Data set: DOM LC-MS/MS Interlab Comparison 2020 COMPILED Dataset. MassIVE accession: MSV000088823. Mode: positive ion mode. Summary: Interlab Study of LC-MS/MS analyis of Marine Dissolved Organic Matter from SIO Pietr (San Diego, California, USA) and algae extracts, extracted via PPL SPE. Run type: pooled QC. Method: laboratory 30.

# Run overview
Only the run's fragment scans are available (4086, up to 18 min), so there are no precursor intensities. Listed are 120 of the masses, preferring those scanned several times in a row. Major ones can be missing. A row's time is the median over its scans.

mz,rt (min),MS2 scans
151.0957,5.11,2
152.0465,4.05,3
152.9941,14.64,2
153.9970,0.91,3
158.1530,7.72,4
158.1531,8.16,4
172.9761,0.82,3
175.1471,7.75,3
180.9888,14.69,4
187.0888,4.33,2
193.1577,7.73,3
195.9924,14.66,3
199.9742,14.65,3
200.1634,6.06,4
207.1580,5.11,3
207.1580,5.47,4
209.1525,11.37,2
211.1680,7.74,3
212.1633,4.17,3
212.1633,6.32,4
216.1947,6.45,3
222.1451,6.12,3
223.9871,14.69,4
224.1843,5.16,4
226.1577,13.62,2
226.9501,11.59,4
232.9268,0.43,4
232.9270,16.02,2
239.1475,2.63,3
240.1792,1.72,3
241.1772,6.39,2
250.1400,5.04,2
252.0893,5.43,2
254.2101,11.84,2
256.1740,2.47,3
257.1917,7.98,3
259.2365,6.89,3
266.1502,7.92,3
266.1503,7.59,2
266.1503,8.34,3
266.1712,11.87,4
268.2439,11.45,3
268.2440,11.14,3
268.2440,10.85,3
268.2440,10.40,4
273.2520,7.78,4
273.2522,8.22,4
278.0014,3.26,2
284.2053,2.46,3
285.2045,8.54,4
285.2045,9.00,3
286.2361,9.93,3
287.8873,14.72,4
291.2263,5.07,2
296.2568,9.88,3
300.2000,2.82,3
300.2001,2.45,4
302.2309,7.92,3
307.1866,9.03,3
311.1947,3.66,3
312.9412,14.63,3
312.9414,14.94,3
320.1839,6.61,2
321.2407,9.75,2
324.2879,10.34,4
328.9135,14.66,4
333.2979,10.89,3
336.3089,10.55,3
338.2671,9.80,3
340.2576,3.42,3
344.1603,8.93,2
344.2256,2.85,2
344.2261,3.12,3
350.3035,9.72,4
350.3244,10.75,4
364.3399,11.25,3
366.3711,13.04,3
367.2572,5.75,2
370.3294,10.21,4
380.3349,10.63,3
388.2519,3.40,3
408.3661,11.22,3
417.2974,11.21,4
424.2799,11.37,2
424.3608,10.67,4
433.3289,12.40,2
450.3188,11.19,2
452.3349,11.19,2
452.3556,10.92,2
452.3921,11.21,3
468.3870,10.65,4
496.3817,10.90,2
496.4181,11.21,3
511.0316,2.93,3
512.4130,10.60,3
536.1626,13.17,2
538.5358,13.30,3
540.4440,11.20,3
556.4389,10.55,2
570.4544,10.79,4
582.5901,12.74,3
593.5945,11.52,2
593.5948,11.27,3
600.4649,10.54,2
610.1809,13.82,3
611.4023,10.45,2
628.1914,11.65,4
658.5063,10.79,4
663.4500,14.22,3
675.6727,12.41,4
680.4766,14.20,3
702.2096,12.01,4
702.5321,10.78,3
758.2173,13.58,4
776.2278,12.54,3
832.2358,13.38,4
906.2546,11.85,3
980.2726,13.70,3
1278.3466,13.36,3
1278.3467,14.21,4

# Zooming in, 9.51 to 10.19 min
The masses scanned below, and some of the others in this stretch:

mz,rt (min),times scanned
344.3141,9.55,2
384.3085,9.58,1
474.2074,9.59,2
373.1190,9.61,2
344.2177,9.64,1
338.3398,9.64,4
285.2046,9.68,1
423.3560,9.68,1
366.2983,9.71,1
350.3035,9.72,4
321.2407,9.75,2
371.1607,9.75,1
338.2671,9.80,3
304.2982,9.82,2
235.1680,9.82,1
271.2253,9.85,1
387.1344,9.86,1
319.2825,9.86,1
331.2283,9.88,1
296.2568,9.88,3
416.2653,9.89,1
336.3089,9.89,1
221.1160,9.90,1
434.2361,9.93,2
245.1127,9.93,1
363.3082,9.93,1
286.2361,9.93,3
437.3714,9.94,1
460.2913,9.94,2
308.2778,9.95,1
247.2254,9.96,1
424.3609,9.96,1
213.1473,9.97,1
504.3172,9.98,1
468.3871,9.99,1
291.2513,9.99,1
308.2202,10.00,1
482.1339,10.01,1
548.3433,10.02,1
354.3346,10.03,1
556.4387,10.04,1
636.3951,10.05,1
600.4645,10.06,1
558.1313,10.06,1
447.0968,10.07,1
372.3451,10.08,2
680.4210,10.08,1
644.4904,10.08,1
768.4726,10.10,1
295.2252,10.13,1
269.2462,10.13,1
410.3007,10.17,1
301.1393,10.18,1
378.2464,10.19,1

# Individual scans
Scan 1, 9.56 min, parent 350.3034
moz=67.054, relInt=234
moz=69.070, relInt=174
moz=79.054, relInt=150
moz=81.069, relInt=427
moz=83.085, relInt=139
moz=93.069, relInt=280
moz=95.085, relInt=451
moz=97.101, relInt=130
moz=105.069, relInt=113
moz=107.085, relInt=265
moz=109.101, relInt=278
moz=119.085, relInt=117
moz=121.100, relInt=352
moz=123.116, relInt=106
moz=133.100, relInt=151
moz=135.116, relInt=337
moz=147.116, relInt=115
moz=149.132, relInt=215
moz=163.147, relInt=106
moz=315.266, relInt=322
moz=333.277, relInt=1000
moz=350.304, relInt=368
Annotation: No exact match. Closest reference: FA 16:1 ([M+H-H2O]+ 237.2213), shifted by +113.0841 (+C6H11NO). Ion formula C22H40NO2+. The formula is firmer than the structure.
Peak assignments:
  m/z 350.304 C22H40NO2+ (precursor)
  m/z 163.147 C12H19+ (loss of C10H21NO2)
  m/z 149.132 C11H17+
  m/z 135.116 C10H15+
  m/z 133.100 C10H13+
  m/z 123.116 C9H15+
  m/z 121.100 C9H13+
  m/z 119.085 C9H11+
  m/z 109.101 C8H13+
  m/z 107.085 C8H11+
  m/z 105.069 C8H9+
  m/z 97.101 C7H13+
  m/z 95.085 C7H11+
  m/z 93.069 C7H9+
  m/z 83.085 C6H11+
  m/z 81.069 C6H9+
  m/z 79.054 C6H7+
  m/z 69.070 C5H9+
  m/z 67.054 C5H7+

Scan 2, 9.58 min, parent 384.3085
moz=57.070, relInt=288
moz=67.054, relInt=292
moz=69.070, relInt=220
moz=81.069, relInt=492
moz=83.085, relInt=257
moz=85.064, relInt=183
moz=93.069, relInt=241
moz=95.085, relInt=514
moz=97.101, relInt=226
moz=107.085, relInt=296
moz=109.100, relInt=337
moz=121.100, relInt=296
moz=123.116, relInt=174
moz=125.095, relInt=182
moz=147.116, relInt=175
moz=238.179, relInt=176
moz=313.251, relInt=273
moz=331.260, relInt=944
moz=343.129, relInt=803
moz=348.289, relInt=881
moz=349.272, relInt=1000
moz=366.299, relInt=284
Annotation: The ion is C22H42NO4+. Estimated probability 1.00.
Peak assignments:
  m/z 366.299 C22H40NO3+ (loss of H2O)
  m/z 349.272 C22H37O3+ (loss of H2O + NH3)
  m/z 331.260 C22H35O2+ (loss of 2 H2O + NH3)
  m/z 313.251 C22H33O+
  m/z 238.179 C14H24NO2+ (loss of C8H18O2)
  m/z 147.116 C11H15+
  m/z 125.095 C8H13O+
  m/z 123.116 C9H15+
  m/z 121.100 C9H13+
  m/z 109.100 C8H13+
  m/z 107.085 C8H11+
  m/z 97.101 C7H13+
  m/z 95.085 C7H11+
  m/z 93.069 C7H9+
  m/z 85.064 C5H9O+
  m/z 83.085 C6H11+
  m/z 81.069 C6H9+
  m/z 69.070 C5H9+
  m/z 67.054 C5H7+
  m/z 57.070 C4H9+

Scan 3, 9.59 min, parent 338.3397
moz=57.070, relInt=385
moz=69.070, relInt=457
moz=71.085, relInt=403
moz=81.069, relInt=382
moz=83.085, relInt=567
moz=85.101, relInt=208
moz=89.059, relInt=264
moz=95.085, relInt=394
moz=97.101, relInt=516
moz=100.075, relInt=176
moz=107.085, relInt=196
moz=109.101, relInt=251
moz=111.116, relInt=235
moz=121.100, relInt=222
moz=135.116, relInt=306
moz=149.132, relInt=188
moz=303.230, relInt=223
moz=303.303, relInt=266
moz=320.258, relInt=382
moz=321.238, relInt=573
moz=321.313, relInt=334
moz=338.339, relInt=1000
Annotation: A weak lead: FA 22:1 amide, C22H43NO, [M+H]+. Estimated probability 0.57.
Peak assignments:
  m/z 338.339 C22H44NO+ (precursor)
  m/z 321.313 C22H41O+ (loss of NH3)
  m/z 303.303 C22H39+ (loss of H2O + NH3)
  m/z 149.132 C11H17+
  m/z 135.116 C10H15+
  m/z 121.100 C9H13+
  m/z 111.116 C8H15+
  m/z 109.101 C8H13+
  m/z 107.085 C8H11+
  m/z 100.075 C5H10NO+
  m/z 97.101 C7H13+
  m/z 95.085 C7H11+
  m/z 85.101 C6H13+
  m/z 83.085 C6H11+
  m/z 81.069 C6H9+
  m/z 71.085 C5H11+
  m/z 69.070 C5H9+
  m/z 57.070 C4H9+

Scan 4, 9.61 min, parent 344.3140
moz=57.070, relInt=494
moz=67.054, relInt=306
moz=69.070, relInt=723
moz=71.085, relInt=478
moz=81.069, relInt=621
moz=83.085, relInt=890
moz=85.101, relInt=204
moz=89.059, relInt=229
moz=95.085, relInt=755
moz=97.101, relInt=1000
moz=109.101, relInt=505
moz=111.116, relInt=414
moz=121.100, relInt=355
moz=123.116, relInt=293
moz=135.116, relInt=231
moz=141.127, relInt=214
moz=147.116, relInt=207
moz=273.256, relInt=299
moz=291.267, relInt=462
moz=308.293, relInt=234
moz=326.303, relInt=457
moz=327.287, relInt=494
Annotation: The ion is C20H42NO3+. Estimated probability 1.00. Likely class: Fatty Acyls.
Peak assignments:
  m/z 327.287 C20H39O3+ (loss of NH3)
  m/z 326.303 C20H40NO2+ (loss of H2O)
  m/z 308.293 C20H38NO+ (loss of 2 H2O)
  m/z 291.267 C20H35O+ (loss of 2 H2O + NH3)
  m/z 273.256 C20H33+
  m/z 147.116 C11H15+
  m/z 141.127 C9H17O+
  m/z 135.116 C10H15+
  m/z 123.116 C9H15+
  m/z 121.100 C9H13+
  m/z 111.116 C8H15+
  m/z 109.101 C8H13+
  m/z 97.101 C7H13+
  m/z 95.085 C7H11+
  m/z 85.101 C6H13+
  m/z 83.085 C6H11+
  m/z 81.069 C6H9+
  m/z 71.085 C5H11+
  m/z 69.070 C5H9+
  m/z 67.054 C5H7+
  m/z 57.070 C4H9+

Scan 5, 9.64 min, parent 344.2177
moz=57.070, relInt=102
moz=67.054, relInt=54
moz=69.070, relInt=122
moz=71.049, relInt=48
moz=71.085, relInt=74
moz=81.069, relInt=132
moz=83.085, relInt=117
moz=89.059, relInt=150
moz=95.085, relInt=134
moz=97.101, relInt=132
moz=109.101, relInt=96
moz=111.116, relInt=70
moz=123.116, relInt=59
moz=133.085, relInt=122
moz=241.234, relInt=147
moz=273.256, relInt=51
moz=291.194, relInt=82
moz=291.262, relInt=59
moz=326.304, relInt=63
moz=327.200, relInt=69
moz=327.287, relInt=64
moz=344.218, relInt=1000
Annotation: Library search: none. Formula: undetermined. By mass alone: 133.085 C6H13O3+, 123.116 C9H15+, 111.116 C8H15+, 109.101 C8H13+, 97.101 C7H13+, 95.085 C7H11+, 89.059 C4H9O2+, 83.085 C6H11+, 81.069 C6H9+, 71.085 C5H11+, 71.049 C4H7O+, 69.070 C5H9+, 67.054 C5H7+, 57.070 C4H9+. Commonly read as 133.085 (polyethylene glycol unit), 89.059 (polyethylene glycol unit), though other structures fit.

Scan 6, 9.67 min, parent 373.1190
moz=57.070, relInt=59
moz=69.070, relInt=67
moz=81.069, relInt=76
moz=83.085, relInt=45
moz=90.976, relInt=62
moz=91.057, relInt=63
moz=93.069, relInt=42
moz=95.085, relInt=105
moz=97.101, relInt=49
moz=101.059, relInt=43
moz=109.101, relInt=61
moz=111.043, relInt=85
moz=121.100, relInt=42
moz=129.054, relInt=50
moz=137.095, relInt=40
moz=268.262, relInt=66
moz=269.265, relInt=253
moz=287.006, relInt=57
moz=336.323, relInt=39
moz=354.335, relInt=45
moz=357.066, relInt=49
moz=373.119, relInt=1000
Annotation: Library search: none. Formula: undetermined. By mass alone: 137.095 C9H13O+, 129.054 C6H9O3+, 121.100 C9H13+, 111.043 C6H7O2+, 109.101 C8H13+, 101.059 C5H9O2+, 97.101 C7H13+, 95.085 C7H11+, 93.069 C7H9+, 83.085 C6H11+, 81.069 C6H9+, 69.070 C5H9+, 57.070 C4H9+.

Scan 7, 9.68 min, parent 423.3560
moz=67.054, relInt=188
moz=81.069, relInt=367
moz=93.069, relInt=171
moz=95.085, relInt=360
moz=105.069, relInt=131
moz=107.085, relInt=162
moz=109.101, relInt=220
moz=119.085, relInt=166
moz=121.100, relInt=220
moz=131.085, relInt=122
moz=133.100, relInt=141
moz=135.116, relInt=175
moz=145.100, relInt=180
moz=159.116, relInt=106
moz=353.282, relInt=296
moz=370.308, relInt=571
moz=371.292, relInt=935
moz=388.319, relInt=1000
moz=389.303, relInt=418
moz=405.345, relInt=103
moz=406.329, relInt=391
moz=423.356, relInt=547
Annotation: Best formula C25H46N2O3 as [M+H]+; not identified further.
Peak assignments:
  m/z 423.356 C25H47N2O3+ (precursor)
  m/z 406.329 C25H44NO3+ (loss of NH3)
  m/z 405.345 C25H45N2O2+ (loss of H2O)
  m/z 388.319 C25H42NO2+ (loss of H2O + NH3)
  m/z 370.308 C25H40NO+ (loss of 2 H2O + NH3)
  m/z 159.116 C12H15+
  m/z 145.100 C11H13+
  m/z 135.116 C10H15+
  m/z 133.100 C10H13+
  m/z 131.085 C10H11+
  m/z 121.100 C9H13+
  m/z 119.085 C9H11+
  m/z 109.101 C8H13+
  m/z 107.085 C8H11+
  m/z 105.069 C8H9+
  m/z 95.085 C7H11+
  m/z 93.069 C7H9+
  m/z 81.069 C6H9+
  m/z 67.054 C5H7+

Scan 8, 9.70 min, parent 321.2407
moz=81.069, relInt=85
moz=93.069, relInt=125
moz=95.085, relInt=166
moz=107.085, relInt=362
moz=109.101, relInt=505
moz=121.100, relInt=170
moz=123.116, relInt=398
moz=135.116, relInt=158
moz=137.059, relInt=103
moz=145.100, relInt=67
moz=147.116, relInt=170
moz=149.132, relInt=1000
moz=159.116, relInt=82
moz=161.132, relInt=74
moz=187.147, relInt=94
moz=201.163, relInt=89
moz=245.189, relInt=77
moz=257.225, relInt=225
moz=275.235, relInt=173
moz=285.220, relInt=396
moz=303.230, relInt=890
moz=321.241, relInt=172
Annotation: The ion is C20H33O3+. Estimated probability 1.00.
Peak assignments:
  m/z 321.241 C20H33O3+ (precursor)
  m/z 303.230 C20H31O2+ (loss of H2O)
  m/z 285.220 C20H29O+ (loss of 2 H2O)
  m/z 275.235 C19H31O+ (loss of CH2O2)
  m/z 257.225 C19H29+ (loss of CH2O2 + H2O)
  m/z 245.189 C17H25O+ (loss of C3H8O2)
  m/z 201.163 C15H21+ (loss of C5H12O3)
  m/z 187.147 C14H19+ (loss of C6H14O3)
  m/z 161.132 C12H17+ (loss of C8H16O3)
  m/z 159.116 C12H15+ (loss of C8H18O3)
  m/z 149.132 C11H17+ (loss of C9H16O3)
  m/z 147.116 C11H15+ (loss of C9H18O3)
  m/z 145.100 C11H13+ (loss of C9H20O3)
  m/z 137.059 C8H9O2+ (loss of C12H24O)
  m/z 135.116 C10H15+ (loss of C10H18O3)
  m/z 123.116 C9H15+ (loss of C11H18O3)
  m/z 121.100 C9H13+
  m/z 109.101 C8H13+
  m/z 107.085 C8H11+
  m/z 95.085 C7H11+
  m/z 93.069 C7H9+
  m/z 81.069 C6H9+

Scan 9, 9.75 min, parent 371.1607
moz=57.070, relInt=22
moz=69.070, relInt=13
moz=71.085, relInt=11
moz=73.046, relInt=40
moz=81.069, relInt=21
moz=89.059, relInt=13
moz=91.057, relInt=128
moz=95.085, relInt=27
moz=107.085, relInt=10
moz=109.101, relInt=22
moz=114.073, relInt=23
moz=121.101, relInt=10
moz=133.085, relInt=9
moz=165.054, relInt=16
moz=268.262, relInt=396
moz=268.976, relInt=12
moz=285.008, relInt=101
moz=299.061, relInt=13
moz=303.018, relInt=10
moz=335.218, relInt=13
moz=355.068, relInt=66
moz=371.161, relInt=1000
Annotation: Likely siloxane background ion. Estimated probability 0.95.

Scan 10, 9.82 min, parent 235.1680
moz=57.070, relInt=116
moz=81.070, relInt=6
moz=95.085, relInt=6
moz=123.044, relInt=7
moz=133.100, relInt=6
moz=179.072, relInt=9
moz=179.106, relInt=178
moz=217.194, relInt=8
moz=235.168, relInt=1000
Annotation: The ion is C15H23O2+. Estimated probability 1.00.
Peak assignments:
  m/z 235.168 C15H23O2+ (precursor)
  m/z 179.106 C11H15O2+ (loss of C4H8)
  m/z 123.044 C7H7O2+ (loss of C8H16)
  m/z 57.070 C4H9+ (loss of C11H14O2)

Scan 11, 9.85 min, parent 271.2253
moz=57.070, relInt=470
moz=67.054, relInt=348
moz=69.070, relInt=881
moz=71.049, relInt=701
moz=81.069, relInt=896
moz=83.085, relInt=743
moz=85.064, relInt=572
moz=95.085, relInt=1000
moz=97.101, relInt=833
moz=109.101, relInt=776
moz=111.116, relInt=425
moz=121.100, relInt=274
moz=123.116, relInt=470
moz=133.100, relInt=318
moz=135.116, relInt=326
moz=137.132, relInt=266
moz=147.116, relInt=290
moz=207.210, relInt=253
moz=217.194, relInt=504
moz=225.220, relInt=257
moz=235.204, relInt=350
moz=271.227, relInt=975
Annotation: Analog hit: FA 18:2;O | [M+H]+ | delta -26.0157 | -C2H2. That gives C16H30O3 ([M+H]+). Likely change: C2H2 fewer. Treat the relationship as a lead only.
Peak assignments:
  m/z 271.227 C16H31O3+ (precursor)
  m/z 235.204 C16H27O+ (loss of 2 H2O)
  m/z 217.194 C16H25+ (loss of 3 H2O)
  m/z 147.116 C11H15+
  m/z 137.132 C10H17+ (loss of C6H14O3)
  m/z 135.116 C10H15+
  m/z 133.100 C10H13+
  m/z 123.116 C9H15+ (loss of C7H16O3)
  m/z 121.100 C9H13+
  m/z 111.116 C8H15+ (loss of C8H16O3)
  m/z 109.101 C8H13+ (loss of C8H18O3)
  m/z 97.101 C7H13+ (loss of C9H18O3)
  m/z 95.085 C7H11+ (loss of C9H20O3)
  m/z 85.064 C5H9O+ (loss of C11H22O2)
  m/z 83.085 C6H11+ (loss of C10H20O3)
  m/z 81.069 C6H9+ (loss of C10H22O3)
  m/z 71.049 C4H7O+
  m/z 69.070 C5H9+
  m/z 67.054 C5H7+
  m/z 57.070 C4H9+

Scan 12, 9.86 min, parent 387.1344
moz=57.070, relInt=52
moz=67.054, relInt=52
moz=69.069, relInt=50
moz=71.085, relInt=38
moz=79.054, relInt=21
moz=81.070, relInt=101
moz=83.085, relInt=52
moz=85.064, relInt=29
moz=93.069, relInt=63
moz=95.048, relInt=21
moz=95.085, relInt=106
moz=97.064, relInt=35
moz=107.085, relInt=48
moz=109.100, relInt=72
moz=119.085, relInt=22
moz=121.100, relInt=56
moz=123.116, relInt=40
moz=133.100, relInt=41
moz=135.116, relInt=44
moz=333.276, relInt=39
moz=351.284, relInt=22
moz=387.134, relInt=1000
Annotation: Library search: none. Formula: undetermined. By mass alone: 135.116 C10H15+, 133.100 C10H13+, 123.116 C9H15+, 121.100 C9H13+, 119.085 C9H11+, 109.100 C8H13+, 107.085 C8H11+, 97.064 C6H9O+, 95.085 C7H11+, 95.048 C6H7O+, 93.069 C7H9+, 85.064 C5H9O+, 83.085 C6H11+, 81.070 C6H9+, 79.054 C6H7+, 71.085 C5H11+, 69.069 C5H9+, 67.054 C5H7+, 57.070 C4H9+.

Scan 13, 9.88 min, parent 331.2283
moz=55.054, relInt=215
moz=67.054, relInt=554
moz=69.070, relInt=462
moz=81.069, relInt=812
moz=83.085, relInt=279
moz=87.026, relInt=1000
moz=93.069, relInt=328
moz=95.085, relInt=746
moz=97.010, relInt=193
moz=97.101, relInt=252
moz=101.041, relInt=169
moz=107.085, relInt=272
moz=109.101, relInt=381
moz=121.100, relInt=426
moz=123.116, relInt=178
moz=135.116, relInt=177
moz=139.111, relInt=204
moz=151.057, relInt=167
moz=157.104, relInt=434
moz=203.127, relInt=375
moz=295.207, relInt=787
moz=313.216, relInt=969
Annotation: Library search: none. Formula: undetermined. Precursor loses 2 H2O to 295.207. By mass alone: 139.111 C9H15O+, 123.116 C9H15+, 121.100 C9H13+, 109.101 C8H13+, 107.085 C8H11+, 97.101 C7H13+, 95.085 C7H11+, 93.069 C7H9+, 83.085 C6H11+, 81.069 C6H9+, 69.070 C5H9+, 67.054 C5H7+, 55.054 C4H7+.

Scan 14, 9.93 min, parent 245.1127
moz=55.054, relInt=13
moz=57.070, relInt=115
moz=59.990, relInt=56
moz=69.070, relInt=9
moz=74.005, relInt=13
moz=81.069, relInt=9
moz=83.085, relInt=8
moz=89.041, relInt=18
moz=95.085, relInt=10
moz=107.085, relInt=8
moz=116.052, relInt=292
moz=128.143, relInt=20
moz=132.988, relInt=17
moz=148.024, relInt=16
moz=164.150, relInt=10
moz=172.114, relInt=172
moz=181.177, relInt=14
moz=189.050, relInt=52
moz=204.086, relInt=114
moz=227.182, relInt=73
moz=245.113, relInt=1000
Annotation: Best ion formula, uncertain: C11H21N2S2+. Estimated probability 0.62.
Peak assignments:
  m/z 245.113 C11H21N2S2+ (precursor)
  m/z 204.086 C9H18NS2+ (loss of C2H3N)
  m/z 189.050 C7H13N2S2+ (loss of C4H8)
  m/z 172.114 C9H18NS+ (loss of C2H3NS)
  m/z 148.024 C5H10NS2+ (loss of C6H11N)
  m/z 132.988 C3H5N2S2+ (loss of C8H16)
  m/z 128.143 C8H18N+ (loss of C3H3NS2)
  m/z 116.052 C5H10NS+ (loss of C6H11NS)
  m/z 89.041 C4H9S+ (loss of C7H12N2S)
  m/z 74.005 C2H4NS+ (loss of C9H17NS)
  m/z 59.990 CH2NS+ (loss of C10H19NS)
  m/z 57.070 C4H9+ (loss of C7H12N2S2)
  m/z 55.054 C4H7+ (loss of C7H14N2S2)

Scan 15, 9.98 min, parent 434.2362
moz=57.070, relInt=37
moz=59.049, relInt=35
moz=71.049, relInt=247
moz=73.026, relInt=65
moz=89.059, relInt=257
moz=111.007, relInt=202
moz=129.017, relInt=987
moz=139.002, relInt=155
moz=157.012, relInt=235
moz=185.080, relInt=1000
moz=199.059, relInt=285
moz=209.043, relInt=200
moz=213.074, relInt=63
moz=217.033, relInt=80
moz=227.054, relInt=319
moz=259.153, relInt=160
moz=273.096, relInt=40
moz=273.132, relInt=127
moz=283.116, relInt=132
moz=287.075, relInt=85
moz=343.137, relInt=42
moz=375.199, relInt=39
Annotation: Best ion formula, uncertain: C20H36NO9+. Estimated probability 0.51.
Peak assignments:
  m/z 273.132 C13H21O6+ (loss of C7H15NO3)
  m/z 273.096 C12H17O7+ (loss of C8H19NO2)
  m/z 259.153 C13H23O5+ (loss of C7H13NO4)
  m/z 227.054 C10H11O6+
  m/z 217.033 C8H9O7+
  m/z 213.074 C10H13O5+
  m/z 209.043 C10H9O5+
  m/z 199.059 C9H11O5+
  m/z 185.080 C9H13O4+
  m/z 157.012 C6H5O5+
  m/z 129.017 C5H5O4+
  m/z 111.007 C5H3O3+
  m/z 89.059 C4H9O2+
  m/z 71.049 C4H7O+

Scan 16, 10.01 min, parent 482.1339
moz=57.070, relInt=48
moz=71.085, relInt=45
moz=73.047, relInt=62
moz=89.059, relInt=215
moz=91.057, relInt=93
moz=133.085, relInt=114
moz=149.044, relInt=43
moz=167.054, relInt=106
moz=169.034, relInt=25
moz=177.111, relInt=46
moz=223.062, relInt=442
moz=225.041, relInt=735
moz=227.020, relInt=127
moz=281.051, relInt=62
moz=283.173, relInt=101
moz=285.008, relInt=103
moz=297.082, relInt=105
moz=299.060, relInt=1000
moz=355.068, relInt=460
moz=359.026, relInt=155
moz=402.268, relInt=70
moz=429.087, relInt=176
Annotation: Likely siloxane background ion. Estimated probability 0.95.

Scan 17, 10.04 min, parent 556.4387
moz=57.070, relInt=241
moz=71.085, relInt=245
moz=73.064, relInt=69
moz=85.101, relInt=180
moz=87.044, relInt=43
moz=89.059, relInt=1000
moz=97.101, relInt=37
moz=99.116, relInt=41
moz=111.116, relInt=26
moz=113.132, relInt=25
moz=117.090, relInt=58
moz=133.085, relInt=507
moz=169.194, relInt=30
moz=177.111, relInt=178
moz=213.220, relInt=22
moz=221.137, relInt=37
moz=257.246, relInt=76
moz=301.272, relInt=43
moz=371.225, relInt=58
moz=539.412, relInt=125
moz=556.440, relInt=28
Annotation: The ion is C28H62NO9+. Estimated probability 1.00.
Peak assignments:
  m/z 556.440 C28H62NO9+ (precursor)
  m/z 539.412 C28H59O9+ (loss of NH3)
  m/z 371.225 C16H35O9+ (loss of C12H27N)
  m/z 301.272 C18H37O3+
  m/z 257.246 C16H33O2+
  m/z 177.111 C8H17O4+
  m/z 133.085 C6H13O3+
  m/z 117.090 C6H13O2+
  m/z 99.116 C7H15+
  m/z 89.059 C4H9O2+
  m/z 87.044 C4H7O2+
  m/z 85.101 C6H13+
  m/z 73.064 C4H9O+
  m/z 71.085 C5H11+
  m/z 57.070 C4H9+

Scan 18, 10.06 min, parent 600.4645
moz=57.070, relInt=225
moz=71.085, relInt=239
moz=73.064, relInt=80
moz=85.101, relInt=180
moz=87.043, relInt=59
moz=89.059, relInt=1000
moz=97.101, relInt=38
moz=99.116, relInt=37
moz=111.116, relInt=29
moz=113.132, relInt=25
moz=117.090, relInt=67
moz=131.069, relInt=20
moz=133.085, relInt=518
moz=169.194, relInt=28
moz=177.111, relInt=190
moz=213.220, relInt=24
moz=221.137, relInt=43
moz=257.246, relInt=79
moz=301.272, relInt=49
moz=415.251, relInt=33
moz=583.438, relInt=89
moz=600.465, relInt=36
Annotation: Polidocanol, C30H62O10, [M+NH4]+, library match (level 2). SMILES CCCCCCCCCCCCOCCOCCOCCOCCOCCOCCOCCOCCOCCO The spectrum does not place double bonds or branches.
Peak assignments:
  m/z 600.465 C30H66NO10+ (precursor)
  m/z 583.438 C30H63O10+ (loss of NH3)
  m/z 415.251 C18H39O10+ (loss of C12H27N)
  m/z 301.272 C18H37O3+
  m/z 257.246 C16H33O2+
  m/z 221.137 C10H21O5+
  m/z 213.220 C14H29O+
  m/z 177.111 C8H17O4+
  m/z 169.194 C12H25+
  m/z 133.085 C6H13O3+
  m/z 131.069 C6H11O3+
  m/z 117.090 C6H13O2+
  m/z 113.132 C8H17+
  m/z 111.116 C8H15+
  m/z 99.116 C7H15+
  m/z 97.101 C7H13+
  m/z 89.059 C4H9O2+
  m/z 87.043 C4H7O2+
  m/z 85.101 C6H13+
  m/z 73.064 C4H9O+
  m/z 71.085 C5H11+
  m/z 57.070 C4H9+

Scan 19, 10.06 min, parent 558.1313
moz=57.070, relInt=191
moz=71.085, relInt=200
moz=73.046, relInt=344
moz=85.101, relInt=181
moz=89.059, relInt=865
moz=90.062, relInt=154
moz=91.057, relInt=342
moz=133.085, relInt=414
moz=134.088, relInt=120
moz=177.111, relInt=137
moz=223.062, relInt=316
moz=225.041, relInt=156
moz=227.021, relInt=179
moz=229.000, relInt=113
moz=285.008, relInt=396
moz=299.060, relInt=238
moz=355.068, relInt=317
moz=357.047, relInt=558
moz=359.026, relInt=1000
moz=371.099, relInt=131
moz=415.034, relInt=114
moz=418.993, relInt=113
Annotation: Likely siloxane background ion. Estimated probability 0.95.

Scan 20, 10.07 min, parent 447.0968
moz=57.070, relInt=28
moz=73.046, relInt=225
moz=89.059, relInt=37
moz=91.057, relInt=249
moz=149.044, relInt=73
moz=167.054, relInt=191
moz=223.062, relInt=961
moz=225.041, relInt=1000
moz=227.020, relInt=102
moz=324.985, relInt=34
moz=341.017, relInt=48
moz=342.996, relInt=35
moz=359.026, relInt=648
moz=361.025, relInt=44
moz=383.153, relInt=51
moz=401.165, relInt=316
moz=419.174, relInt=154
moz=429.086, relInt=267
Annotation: Likely siloxane background ion. Estimated probability 0.95.

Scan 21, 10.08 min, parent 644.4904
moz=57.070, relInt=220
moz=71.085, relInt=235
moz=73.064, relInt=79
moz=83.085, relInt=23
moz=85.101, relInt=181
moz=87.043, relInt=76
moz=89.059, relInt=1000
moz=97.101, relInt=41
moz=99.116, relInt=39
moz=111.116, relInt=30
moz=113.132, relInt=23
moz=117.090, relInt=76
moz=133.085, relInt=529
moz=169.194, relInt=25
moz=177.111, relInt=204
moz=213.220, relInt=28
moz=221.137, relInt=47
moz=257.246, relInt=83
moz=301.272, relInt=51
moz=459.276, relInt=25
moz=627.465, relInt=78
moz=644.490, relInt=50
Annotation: The ion is C32H70NO11+. Estimated probability 1.00. Likely class: Organooxygen compounds.
Peak assignments:
  m/z 644.490 C32H70NO11+ (precursor)
  m/z 627.465 C32H67O11+ (loss of NH3)
  m/z 301.272 C18H37O3+
  m/z 257.246 C16H33O2+
  m/z 221.137 C10H21O5+
  m/z 177.111 C8H17O4+
  m/z 133.085 C6H13O3+
  m/z 117.090 C6H13O2+
  m/z 97.101 C7H13+
  m/z 89.059 C4H9O2+
  m/z 87.043 C4H7O2+
  m/z 85.101 C6H13+
  m/z 73.064 C4H9O+
  m/z 71.085 C5H11+
  m/z 57.070 C4H9+

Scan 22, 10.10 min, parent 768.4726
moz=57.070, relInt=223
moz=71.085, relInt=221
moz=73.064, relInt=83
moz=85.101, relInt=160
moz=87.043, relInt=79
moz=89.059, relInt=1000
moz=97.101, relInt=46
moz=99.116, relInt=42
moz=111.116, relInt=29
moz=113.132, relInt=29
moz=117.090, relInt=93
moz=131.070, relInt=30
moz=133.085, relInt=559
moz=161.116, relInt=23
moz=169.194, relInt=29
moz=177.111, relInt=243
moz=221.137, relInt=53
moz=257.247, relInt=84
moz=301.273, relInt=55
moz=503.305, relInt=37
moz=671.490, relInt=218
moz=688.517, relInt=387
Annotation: Ion C34H74NO15S+, likely [M+NH4]+ of C34H70O15S; structure open. Estimated probability 0.78.
Peak assignments:
  m/z 671.490 C34H71O12+ (loss of H3NO3S)
  m/z 257.247 C16H33O2+
  m/z 221.137 C10H21O5+
  m/z 177.111 C8H17O4+
  m/z 133.085 C6H13O3+
  m/z 117.090 C6H13O2+
  m/z 99.116 C7H15+
  m/z 97.101 C7H13+
  m/z 89.059 C4H9O2+
  m/z 87.043 C4H7O2+
  m/z 85.101 C6H13+
  m/z 73.064 C4H9O+
  m/z 71.085 C5H11+
  m/z 57.070 C4H9+
Ranked candidates for C34H70O15S [M+NH4]+:
  CCCCCCCCCCCCOCCOCCOCCOCCOCCOCCOCCOCCOCCOCCOCCOS(=O)(=O)O, p=0.47
  something else, p=0.53

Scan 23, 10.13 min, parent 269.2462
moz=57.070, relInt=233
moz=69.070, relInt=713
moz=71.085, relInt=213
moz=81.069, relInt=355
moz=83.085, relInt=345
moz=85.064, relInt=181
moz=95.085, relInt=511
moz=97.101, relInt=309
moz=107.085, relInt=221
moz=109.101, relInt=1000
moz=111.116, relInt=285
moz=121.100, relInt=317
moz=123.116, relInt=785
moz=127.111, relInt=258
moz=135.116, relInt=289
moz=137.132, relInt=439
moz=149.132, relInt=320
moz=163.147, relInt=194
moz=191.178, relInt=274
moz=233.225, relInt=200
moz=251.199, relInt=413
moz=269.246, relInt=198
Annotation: Level 3: related to FA 18:1, with -CH2 (-14.0157 Da). Likely C17H32O2, observed as [M+H]+. Likely change: one CH2 fewer (demethylated form or lower homolog). Treat the relationship as a lead only.
Peak assignments:
  m/z 269.246 C17H33O2+ (precursor)
  m/z 233.225 C17H29+ (loss of 2 H2O)
  m/z 191.178 C14H23+
  m/z 137.132 C10H17+ (loss of C7H16O2)
  m/z 135.116 C10H15+
  m/z 127.111 C8H15O+ (loss of C9H18O)
  m/z 123.116 C9H15+ (loss of C8H18O2)
  m/z 121.100 C9H13+
  m/z 111.116 C8H15+ (loss of C9H18O2)
  m/z 109.101 C8H13+ (loss of C9H20O2)
  m/z 107.085 C8H11+
  m/z 97.101 C7H13+ (loss of C10H20O2)
  m/z 95.085 C7H11+ (loss of C10H22O2)
  m/z 85.064 C5H9O+ (loss of C12H24O)
  m/z 83.085 C6H11+ (loss of C11H22O2)
  m/z 81.069 C6H9+ (loss of C11H24O2)
  m/z 71.085 C5H11+ (loss of C12H22O2)
  m/z 69.070 C5H9+
  m/z 57.070 C4H9+

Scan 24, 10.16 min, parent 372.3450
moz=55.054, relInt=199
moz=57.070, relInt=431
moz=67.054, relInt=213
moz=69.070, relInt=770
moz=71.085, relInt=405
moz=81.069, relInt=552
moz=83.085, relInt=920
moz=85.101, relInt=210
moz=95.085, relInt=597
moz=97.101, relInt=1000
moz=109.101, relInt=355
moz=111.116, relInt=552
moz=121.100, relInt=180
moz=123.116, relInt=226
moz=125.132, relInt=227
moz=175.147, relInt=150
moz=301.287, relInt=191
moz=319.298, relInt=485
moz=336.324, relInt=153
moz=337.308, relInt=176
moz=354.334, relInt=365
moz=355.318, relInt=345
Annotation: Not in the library, but it fragments like FA 22:1 amide offset by +34.0055 = +H2O2. Ion C22H46NO3+, neutral C22H45NO3. The link is tentative.
Peak assignments:
  m/z 355.318 C22H43O3+ (loss of NH3)
  m/z 337.308 C22H41O2+ (loss of H2O + NH3)
  m/z 125.132 C9H17+
  m/z 123.116 C9H15+
  m/z 121.100 C9H13+
  m/z 111.116 C8H15+
  m/z 109.101 C8H13+
  m/z 97.101 C7H13+
  m/z 95.085 C7H11+
  m/z 85.101 C6H13+
  m/z 83.085 C6H11+
  m/z 81.069 C6H9+
  m/z 71.085 C5H11+
  m/z 69.070 C5H9+
  m/z 67.054 C5H7+
  m/z 57.070 C4H9+
  m/z 55.054 C4H7+

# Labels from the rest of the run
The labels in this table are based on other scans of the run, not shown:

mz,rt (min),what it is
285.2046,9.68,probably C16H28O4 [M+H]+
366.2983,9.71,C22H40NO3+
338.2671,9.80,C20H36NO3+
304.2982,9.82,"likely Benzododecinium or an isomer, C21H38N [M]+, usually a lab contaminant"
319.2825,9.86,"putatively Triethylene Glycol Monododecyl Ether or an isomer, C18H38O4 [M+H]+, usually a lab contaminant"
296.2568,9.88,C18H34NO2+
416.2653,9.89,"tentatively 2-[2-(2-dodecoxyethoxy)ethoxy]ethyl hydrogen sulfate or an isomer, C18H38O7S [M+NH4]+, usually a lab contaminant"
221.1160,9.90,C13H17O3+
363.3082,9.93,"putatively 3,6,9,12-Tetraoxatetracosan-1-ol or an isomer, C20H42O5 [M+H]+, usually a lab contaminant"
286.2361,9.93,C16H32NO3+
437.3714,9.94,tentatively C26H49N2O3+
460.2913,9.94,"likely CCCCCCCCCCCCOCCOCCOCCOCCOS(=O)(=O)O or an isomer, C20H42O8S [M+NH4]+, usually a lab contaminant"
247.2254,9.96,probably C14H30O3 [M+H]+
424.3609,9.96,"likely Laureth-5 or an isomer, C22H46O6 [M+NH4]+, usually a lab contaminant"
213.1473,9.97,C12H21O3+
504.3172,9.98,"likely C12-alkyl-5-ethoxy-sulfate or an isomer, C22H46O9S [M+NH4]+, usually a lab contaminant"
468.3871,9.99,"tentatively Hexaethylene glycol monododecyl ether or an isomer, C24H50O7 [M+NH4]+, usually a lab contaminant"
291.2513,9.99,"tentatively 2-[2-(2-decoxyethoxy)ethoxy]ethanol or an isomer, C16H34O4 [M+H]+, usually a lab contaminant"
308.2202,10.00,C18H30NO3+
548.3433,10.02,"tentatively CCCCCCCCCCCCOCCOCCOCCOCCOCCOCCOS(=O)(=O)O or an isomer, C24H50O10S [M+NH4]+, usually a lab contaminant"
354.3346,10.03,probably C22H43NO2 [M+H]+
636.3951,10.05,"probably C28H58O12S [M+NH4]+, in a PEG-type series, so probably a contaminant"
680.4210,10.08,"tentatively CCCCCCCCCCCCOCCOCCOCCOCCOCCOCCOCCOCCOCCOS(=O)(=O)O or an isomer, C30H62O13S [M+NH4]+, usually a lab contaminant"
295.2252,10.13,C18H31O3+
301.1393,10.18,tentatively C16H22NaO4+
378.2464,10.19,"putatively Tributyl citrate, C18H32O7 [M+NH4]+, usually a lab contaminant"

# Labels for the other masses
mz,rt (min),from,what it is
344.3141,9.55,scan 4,C20H42NO3+
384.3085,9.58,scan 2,C22H42NO4+
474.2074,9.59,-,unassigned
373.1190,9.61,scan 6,unassigned
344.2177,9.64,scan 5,unassigned
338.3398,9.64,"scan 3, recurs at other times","tentatively FA 22:1 amide, C22H43NO [M+H]+, usually a lab contaminant (perhaps background, or a peak's tail)"
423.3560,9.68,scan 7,probably C25H46N2O3 [M+H]+
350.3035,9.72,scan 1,C22H40NO2+
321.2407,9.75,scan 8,C20H33O3+
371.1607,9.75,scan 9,probably a siloxane background ion
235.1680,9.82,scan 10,C15H23O2+
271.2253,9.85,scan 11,probably C16H30O3 [M+H]+
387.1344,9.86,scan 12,unassigned
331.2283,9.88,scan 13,unassigned
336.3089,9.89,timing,"probably [M+NH4]+ of the molecule that gives 319.2825 (putatively Triethylene Glycol Monododecyl Ether or an isomer), usually a lab contaminant"
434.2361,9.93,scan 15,tentatively C20H36NO9+
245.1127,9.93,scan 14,tentatively C11H21N2S2+
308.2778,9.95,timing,"probably [M+NH4]+ of the molecule that gives 291.2513 (tentatively 2-[2-(2-decoxyethoxy)ethoxy]ethanol or an isomer), usually a lab contaminant"
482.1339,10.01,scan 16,probably a siloxane background ion
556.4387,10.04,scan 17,"C28H62NO9+, in a PEG-type series, so probably a contaminant"
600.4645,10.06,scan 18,"putatively Polidocanol or an isomer, C30H62O10 [M+NH4]+, usually a lab contaminant"
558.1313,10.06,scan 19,probably a siloxane background ion
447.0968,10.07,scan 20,probably a siloxane background ion
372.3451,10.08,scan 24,C22H46NO3+
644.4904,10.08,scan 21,"C32H70NO11+, in a PEG-type series, so probably a contaminant"
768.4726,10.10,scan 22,"probably C34H70O15S [M+NH4]+, in a PEG-type series, so probably a contaminant"
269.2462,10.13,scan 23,probably C17H32O2 [M+H]+
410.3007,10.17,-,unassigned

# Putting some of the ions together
- At 9.86 min, 2 masses probably come from one molecule, putatively Triethylene Glycol Monododecyl Ether or an isomer (C18H38O4), usually a lab contaminant: 319.2825 [M+H]+ and 336.3089 [M+NH4]+.
- At 9.99 min, 2 masses probably come from one molecule, tentatively 2-[2-(2-decoxyethoxy)ethoxy]ethanol or an isomer (C16H34O4), usually a lab contaminant: 291.2513 [M+H]+ and 308.2778 [M+NH4]+.